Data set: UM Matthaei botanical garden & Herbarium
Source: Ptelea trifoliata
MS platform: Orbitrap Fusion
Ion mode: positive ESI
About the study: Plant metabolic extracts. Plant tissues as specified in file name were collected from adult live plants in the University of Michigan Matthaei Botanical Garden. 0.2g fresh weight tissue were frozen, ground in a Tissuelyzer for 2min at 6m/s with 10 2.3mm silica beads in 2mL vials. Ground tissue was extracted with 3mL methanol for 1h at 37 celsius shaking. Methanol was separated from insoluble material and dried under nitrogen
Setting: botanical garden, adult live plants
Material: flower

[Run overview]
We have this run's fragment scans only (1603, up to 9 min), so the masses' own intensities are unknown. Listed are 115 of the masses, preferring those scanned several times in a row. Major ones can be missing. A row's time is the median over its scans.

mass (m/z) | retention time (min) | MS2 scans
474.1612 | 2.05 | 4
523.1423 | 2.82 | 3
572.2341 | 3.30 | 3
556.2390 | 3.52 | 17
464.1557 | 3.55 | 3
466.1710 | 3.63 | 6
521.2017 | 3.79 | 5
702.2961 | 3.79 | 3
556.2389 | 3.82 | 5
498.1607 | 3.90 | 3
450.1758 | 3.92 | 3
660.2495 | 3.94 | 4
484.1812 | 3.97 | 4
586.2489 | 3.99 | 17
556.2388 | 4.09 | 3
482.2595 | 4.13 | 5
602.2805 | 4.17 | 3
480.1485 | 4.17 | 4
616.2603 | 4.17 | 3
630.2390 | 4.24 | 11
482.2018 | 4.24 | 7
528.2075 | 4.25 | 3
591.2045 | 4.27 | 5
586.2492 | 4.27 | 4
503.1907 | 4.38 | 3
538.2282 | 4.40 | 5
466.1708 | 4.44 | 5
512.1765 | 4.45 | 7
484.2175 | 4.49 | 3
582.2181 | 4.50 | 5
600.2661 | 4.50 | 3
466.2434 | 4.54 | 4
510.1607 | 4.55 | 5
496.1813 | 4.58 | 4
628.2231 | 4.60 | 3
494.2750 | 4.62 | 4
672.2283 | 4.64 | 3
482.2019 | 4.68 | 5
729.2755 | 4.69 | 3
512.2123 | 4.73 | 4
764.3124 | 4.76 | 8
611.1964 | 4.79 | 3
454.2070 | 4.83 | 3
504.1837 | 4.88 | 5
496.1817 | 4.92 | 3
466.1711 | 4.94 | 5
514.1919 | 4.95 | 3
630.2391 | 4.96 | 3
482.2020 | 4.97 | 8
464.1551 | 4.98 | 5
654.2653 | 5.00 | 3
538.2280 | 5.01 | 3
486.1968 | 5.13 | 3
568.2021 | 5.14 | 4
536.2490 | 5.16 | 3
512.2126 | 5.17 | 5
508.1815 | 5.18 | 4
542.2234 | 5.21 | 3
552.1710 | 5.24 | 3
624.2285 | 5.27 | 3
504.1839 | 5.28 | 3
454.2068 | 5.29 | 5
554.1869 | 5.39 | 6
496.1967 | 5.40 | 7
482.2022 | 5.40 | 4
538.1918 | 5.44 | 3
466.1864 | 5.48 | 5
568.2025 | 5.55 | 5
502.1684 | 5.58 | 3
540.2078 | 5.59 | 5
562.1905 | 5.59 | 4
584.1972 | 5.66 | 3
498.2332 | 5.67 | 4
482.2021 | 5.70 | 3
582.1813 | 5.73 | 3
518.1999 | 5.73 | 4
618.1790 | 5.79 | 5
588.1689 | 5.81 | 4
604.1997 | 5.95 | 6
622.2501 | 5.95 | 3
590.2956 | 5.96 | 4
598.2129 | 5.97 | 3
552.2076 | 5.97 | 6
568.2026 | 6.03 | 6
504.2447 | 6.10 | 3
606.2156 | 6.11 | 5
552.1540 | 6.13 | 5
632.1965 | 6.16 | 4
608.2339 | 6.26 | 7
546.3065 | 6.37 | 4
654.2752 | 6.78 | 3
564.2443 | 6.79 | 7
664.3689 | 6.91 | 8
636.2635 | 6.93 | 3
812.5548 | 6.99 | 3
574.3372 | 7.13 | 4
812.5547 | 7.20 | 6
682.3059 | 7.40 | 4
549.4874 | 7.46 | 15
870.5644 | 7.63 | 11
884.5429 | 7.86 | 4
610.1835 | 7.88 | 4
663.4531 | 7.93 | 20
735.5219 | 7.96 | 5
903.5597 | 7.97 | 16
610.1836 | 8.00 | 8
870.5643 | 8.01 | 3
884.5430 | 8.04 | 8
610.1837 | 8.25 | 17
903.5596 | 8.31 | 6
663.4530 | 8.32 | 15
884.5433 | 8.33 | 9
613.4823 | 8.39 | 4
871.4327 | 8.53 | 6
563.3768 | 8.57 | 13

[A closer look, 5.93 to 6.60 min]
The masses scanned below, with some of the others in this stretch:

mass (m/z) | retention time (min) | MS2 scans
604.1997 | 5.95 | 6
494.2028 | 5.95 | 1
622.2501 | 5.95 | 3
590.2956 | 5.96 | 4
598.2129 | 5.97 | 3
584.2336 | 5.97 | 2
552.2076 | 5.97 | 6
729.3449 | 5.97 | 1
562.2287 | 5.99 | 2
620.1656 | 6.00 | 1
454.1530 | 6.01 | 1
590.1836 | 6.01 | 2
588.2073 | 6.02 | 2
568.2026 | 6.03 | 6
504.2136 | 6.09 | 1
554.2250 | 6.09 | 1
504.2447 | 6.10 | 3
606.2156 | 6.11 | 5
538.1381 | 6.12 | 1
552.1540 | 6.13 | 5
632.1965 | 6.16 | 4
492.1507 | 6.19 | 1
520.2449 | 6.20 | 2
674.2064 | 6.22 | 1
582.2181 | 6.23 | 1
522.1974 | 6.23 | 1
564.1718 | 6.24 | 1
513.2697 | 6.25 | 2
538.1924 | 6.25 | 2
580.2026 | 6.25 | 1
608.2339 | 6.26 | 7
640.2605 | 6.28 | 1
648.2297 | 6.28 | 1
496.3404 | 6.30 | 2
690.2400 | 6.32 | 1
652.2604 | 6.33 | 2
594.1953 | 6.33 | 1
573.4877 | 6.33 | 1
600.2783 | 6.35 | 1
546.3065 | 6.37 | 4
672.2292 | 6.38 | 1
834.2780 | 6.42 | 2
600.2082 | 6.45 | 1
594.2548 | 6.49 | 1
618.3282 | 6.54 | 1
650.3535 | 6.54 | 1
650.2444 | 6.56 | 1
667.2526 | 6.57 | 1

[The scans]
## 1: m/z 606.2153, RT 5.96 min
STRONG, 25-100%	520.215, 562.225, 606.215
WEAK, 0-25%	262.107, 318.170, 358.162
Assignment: Likely formula C27H37NO13 ([M+Na]+, ion C27H37NNaO13+). Estimated probability 0.89. Likely class: Quinolines and derivatives. This ion alone may not settle the call.
Annotated peaks: m/z 262.107 C14H16NO4+; m/z 318.170 C18H24NO4+; m/z 358.162 C18H25NNaO5+; m/z 520.215 C24H35NNaO10+ loss of C3H2O3; m/z 562.225 C26H37NNaO11+ loss of CO2; m/z 606.215 precursor

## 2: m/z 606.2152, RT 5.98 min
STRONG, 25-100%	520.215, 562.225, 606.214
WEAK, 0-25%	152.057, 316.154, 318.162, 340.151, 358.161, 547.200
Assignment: Likely formula C27H37NO13 ([M+Na]+, ion C27H37NNaO13+). Estimated probability 0.89. Likely class: Quinolines and derivatives. This ion alone may not settle the call.
Annotated peaks: m/z 316.154 C18H22NO4+; m/z 340.151 C18H23NNaO4+; m/z 358.161 C18H25NNaO5+; m/z 520.215 C24H35NNaO10+ loss of C3H2O3; m/z 562.225 C26H37NNaO11+ loss of CO2; m/z 606.214 precursor

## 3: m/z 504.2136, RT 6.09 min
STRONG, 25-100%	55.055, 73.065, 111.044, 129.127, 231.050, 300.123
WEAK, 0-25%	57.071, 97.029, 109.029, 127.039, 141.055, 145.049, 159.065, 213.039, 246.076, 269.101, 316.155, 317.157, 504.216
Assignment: Low-mass fragments fit 129.127 C8H17O+, 111.044 C6H7O2+, 97.029 C5H5O2+, 73.065 C4H9O+, 57.071 C4H9+, 55.055 C4H7+. No formula scored well. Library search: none.

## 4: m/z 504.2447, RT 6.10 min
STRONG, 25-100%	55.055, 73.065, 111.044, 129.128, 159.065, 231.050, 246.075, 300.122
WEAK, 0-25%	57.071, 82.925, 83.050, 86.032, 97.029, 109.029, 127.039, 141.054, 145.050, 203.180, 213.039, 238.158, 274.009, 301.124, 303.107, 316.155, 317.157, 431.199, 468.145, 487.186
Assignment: The ion is C23H38NO11+. This scan alone may not settle the call. Estimated probability 0.92.
Annotated peaks: m/z 55.055 C4H7+; m/z 57.071 C4H9+; m/z 73.065 C4H9O+; m/z 83.050 C5H7O+; m/z 97.029 C5H5O2+; m/z 109.029 C6H5O2+; m/z 111.044 C6H7O2+; m/z 127.039 C6H7O3+; m/z 129.128 C8H17O+; m/z 141.054 C7H9O3+; m/z 145.050 C6H9O4+; m/z 159.065 C7H11O4+; m/z 203.180 C15H23+; m/z 213.039 C9H9O6+; m/z 231.050 C9H11O7+; m/z 238.158 C17H20N+; m/z 246.075 C13H12NO4+; m/z 303.107 C13H19O8+

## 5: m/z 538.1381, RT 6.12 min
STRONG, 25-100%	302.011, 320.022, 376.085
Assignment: Best ion formula, uncertain: C20H28NO16+. This scan alone may not settle the call. Estimated probability 0.69.

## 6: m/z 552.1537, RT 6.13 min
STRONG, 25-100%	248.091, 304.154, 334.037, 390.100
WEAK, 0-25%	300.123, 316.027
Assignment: Precursor loses C6H10O5 to 390.100. Tentative formulas, best first: C19H31NNaO16+ 0.65; C25H30NO11S+ 0.24. The first would be C19H31NO16 as [M+Na]+. Under C19H31NNaO16+: fragments: 390.100 C13H21NNaO11+, 334.037 C9H13NNaO11+, 316.027 C9H11NNaO10+, 304.154 C17H22NO4+, 300.123 C17H18NO4+, 248.091 C13H14NO4+. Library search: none.

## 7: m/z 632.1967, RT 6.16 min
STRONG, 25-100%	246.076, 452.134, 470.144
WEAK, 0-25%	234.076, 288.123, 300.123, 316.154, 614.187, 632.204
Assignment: Likely formula C30H33NO14 ([M+H]+, ion C30H34NO14+). Estimated probability 0.73.
Annotated peaks: m/z 234.076 C12H12NO4+; m/z 246.076 C13H12NO4+; m/z 288.123 C16H18NO4+; m/z 300.123 C17H18NO4+; m/z 316.154 C18H22NO4+; m/z 452.134 C24H22NO8+; m/z 470.144 C24H24NO9+; m/z 614.187 C30H32NO13+ loss of H2O; m/z 632.204 precursor

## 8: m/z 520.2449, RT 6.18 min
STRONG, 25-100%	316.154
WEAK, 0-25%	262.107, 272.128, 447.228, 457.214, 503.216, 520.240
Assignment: Likely formula C29H33N3O6 ([M+H]+, ion C29H34N3O6+). Estimated probability 0.96.
Annotated peaks: m/z 262.107 C14H16NO4+; m/z 272.128 C16H18NO3+; m/z 316.154 C18H22NO4+; m/z 447.228 C27H31N2O4+ loss of C2H3NO2; m/z 457.214 C28H29N2O4+ loss of CH5NO2; m/z 503.216 C29H31N2O6+ loss of NH3; m/z 520.240 precursor

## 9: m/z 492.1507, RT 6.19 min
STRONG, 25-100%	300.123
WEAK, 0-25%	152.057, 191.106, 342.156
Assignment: Best ion formula, uncertain: C23H26NO11+. This ion alone may not settle the call. Estimated probability 0.68.
Annotated peaks: m/z 191.106 C12H15O2+; m/z 300.123 C17H18NO4+

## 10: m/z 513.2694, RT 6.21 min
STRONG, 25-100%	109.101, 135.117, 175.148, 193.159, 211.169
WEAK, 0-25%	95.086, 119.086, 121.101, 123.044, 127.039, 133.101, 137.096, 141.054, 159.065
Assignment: Tentative formulas, best first: C26H41O10+ 0.85. Under C26H41O10+: assigned ions: 211.169 C13H23O2+, 193.159 C13H21O+, 175.148 C13H19+, 159.065 C7H11O4+, 141.054 C7H9O3+, 137.096 C9H13O+, 135.117 C10H15+, 133.101 C10H13+, 127.039 C6H7O3+, 123.044 C7H7O2+, 121.101 C9H13+, 119.086 C9H11+, 109.101 C8H13+, 95.086 C7H11+. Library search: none.

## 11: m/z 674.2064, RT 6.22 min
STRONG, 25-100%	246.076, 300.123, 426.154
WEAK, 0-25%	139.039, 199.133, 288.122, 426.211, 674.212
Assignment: Low-mass fragments fit 139.039 C7H7O3+. Tentative formulas, best first: C25H41NO18P+ 0.27; C32H36NO15+ 0.23. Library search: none.

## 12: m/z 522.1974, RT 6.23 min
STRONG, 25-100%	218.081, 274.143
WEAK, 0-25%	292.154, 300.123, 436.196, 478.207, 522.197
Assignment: Precursor loses CO2 to 478.207. Tentative formulas, best first: C25H32NO11+ 0.86; C26H36NO6S2+ 0.10. The first would be C25H28O11 as [M+NH4]+. Under C25H32NO11+: peaks explained: 478.207 C24H32NO9+, 436.196 C22H30NO8+, 300.123 C17H18NO4+, 292.154 C16H22NO4+, 274.143 C16H20NO3+, 218.081 C12H12NO3+. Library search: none.

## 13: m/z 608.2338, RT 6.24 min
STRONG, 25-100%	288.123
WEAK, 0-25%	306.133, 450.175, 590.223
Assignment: Best ion formula, uncertain: C29H38NO13+. Estimated probability 0.80.
Annotated peaks: m/z 288.123 C16H18NO4+; m/z 306.133 C16H20NO5+; m/z 450.175 C22H28NO9+; m/z 590.223 C29H36NO12+ loss of H2O

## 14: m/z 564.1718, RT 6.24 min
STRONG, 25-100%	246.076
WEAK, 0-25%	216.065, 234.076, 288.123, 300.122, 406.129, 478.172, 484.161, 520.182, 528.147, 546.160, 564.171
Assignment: Best ion formula, uncertain: C26H30NO13+. Estimated probability 0.63.
Annotated peaks: m/z 216.065 C12H10NO3+; m/z 234.076 C12H12NO4+; m/z 246.076 C13H12NO4+; m/z 288.123 C16H18NO4+; m/z 300.122 C17H18NO4+; m/z 406.129 C23H20NO6+; m/z 478.172 C23H28NO10+ loss of C3H2O3; m/z 484.161 C25H26NO9+ loss of CH4O4; m/z 520.182 C25H30NO11+ loss of CO2; m/z 546.160 C26H28NO12+ loss of H2O; m/z 564.171 precursor

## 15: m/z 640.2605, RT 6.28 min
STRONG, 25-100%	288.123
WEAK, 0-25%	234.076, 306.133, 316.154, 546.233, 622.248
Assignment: Best ion formula, uncertain: C30H42NO14+. Estimated probability 0.73.
Annotated peaks: m/z 234.076 C12H12NO4+; m/z 288.123 C16H18NO4+; m/z 306.133 C16H20NO5+; m/z 316.154 C18H22NO4+; m/z 546.233 C28H36NO10+ loss of C2H6O4; m/z 622.248 C30H40NO13+ loss of H2O

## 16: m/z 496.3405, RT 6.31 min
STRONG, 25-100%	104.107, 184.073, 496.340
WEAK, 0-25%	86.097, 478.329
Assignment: lysophosphatidylcholine; LPC 16:0; C24H50NO7P; [M+H]+.
Annotated peaks: m/z 86.097 C5H12N+; m/z 104.107 C5H14NO+; m/z 184.073 C5H15NO4P+; m/z 478.329 C24H49NO6P+ loss of H2O; m/z 496.340 precursor

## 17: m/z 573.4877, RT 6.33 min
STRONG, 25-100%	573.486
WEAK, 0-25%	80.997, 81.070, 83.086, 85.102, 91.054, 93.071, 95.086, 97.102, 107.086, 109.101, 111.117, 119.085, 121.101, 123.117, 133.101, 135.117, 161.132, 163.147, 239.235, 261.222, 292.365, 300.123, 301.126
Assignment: The ion is C37H65O4+. Estimated probability 0.96. Likely class: Glycerolipids. This scan alone may not settle the call.
Annotated peaks: m/z 80.997 C4HO2+; m/z 81.070 C6H9+; m/z 83.086 C6H11+; m/z 85.102 C6H13+; m/z 91.054 C7H7+; m/z 93.071 C7H9+; m/z 95.086 C7H11+; m/z 97.102 C7H13+; m/z 107.086 C8H11+; m/z 109.101 C8H13+; m/z 111.117 C8H15+; m/z 119.085 C9H11+; m/z 121.101 C9H13+; m/z 123.117 C9H15+; m/z 133.101 C10H13+; m/z 135.117 C10H15+; m/z 161.132 C12H17+; m/z 163.147 C12H19+; m/z 261.222 C18H29O+; m/z 573.486 precursor

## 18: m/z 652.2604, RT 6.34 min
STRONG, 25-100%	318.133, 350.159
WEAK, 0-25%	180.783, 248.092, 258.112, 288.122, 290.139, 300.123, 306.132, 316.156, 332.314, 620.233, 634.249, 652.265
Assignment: Tentative formulas, best first: C31H42NO14+ 0.90. Under C31H42NO14+: peaks explained: 634.249 C31H40NO13+, 620.233 C30H38NO13+, 350.159 C18H24NO6+, 318.133 C17H20NO5+, 316.156 C18H22NO4+, 306.132 C16H20NO5+, 300.123 C17H18NO4+, 290.139 C16H20NO4+, 288.122 C16H18NO4+, 258.112 C15H16NO3+, 248.092 C13H14NO4+. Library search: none.

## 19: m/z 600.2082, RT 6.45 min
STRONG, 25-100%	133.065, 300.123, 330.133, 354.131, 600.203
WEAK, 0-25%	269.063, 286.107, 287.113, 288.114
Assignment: Tentative formulas, best first: C31H38NO7S2+ 0.20; C28H35NNaO12+ 0.13. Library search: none.

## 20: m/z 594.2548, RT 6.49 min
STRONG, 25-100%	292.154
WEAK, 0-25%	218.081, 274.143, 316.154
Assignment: Best ion formula, uncertain: C29H40NO12+. This ion alone may not settle the call. Estimated probability 0.66.
Annotated peaks: m/z 218.081 C12H12NO3+; m/z 274.143 C16H20NO3+; m/z 292.154 C16H22NO4+; m/z 316.154 C18H22NO4+

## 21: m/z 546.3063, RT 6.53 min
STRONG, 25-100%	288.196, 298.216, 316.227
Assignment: Tentative formulas, best first: C30H44NO8+ 0.77. Under C30H44NO8+: peaks explained: 316.227 C20H30NO2+, 298.216 C20H28NO+, 288.196 C18H26NO2+. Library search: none.

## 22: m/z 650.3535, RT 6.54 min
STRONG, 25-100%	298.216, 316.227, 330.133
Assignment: Best ion formula, uncertain: C34H52NO11+. This ion alone may not settle the call. Estimated probability 0.75.
Annotated peaks: m/z 298.216 C20H28NO+; m/z 316.227 C20H30NO2+; m/z 330.133 C18H20NO5+

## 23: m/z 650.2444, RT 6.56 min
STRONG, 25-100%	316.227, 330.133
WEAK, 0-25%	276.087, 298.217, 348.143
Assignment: Tentative formulas, best first: C31H40NO14+ 0.78. Under C31H40NO14+: assigned product ions: 348.143 C18H22NO6+, 330.133 C18H20NO5+, 316.227 C20H30NO2+, 298.217 C20H28NO+, 276.087 C14H14NO5+. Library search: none.

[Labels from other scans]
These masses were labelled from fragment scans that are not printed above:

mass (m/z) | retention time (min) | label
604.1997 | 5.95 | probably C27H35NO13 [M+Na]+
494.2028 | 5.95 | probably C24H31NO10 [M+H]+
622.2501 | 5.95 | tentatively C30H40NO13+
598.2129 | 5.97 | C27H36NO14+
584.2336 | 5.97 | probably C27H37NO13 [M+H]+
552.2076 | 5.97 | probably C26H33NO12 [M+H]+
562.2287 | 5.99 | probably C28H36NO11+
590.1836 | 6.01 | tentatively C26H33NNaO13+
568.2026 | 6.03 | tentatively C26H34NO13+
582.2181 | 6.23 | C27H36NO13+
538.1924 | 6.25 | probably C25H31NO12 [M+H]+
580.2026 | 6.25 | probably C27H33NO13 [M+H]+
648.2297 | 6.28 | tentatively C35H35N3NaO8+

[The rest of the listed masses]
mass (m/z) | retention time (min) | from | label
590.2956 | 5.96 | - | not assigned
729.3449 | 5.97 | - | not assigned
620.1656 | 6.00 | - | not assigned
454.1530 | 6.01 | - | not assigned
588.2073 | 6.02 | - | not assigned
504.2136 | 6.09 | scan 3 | not assigned
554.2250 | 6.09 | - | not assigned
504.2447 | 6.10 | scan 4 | probably C23H38NO11+
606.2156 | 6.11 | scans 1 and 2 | probably C27H37NO13 [M+Na]+
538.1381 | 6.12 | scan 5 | tentatively C20H28NO16+
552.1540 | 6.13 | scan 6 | not assigned
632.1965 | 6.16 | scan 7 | probably C30H33NO14 [M+H]+
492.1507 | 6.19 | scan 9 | tentatively C23H26NO11+
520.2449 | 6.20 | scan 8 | probably C29H33N3O6 [M+H]+
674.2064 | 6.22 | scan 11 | not assigned
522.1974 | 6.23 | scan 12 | not assigned
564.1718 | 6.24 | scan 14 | tentatively C26H30NO13+
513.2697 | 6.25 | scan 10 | not assigned
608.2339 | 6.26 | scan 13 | tentatively C29H38NO13+
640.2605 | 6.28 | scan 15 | tentatively C30H42NO14+
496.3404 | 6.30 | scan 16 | LPC 16:0, C24H50NO7P [M+H]+
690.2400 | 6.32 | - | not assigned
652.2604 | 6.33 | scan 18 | not assigned
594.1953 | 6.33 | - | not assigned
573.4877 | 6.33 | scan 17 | probably C37H65O4+
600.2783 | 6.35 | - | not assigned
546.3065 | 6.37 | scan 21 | not assigned
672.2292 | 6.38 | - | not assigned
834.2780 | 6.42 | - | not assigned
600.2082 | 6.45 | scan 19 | not assigned
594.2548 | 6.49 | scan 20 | tentatively C29H40NO12+
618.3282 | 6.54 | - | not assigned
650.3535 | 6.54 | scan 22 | tentatively C34H52NO11+
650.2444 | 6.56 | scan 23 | not assigned
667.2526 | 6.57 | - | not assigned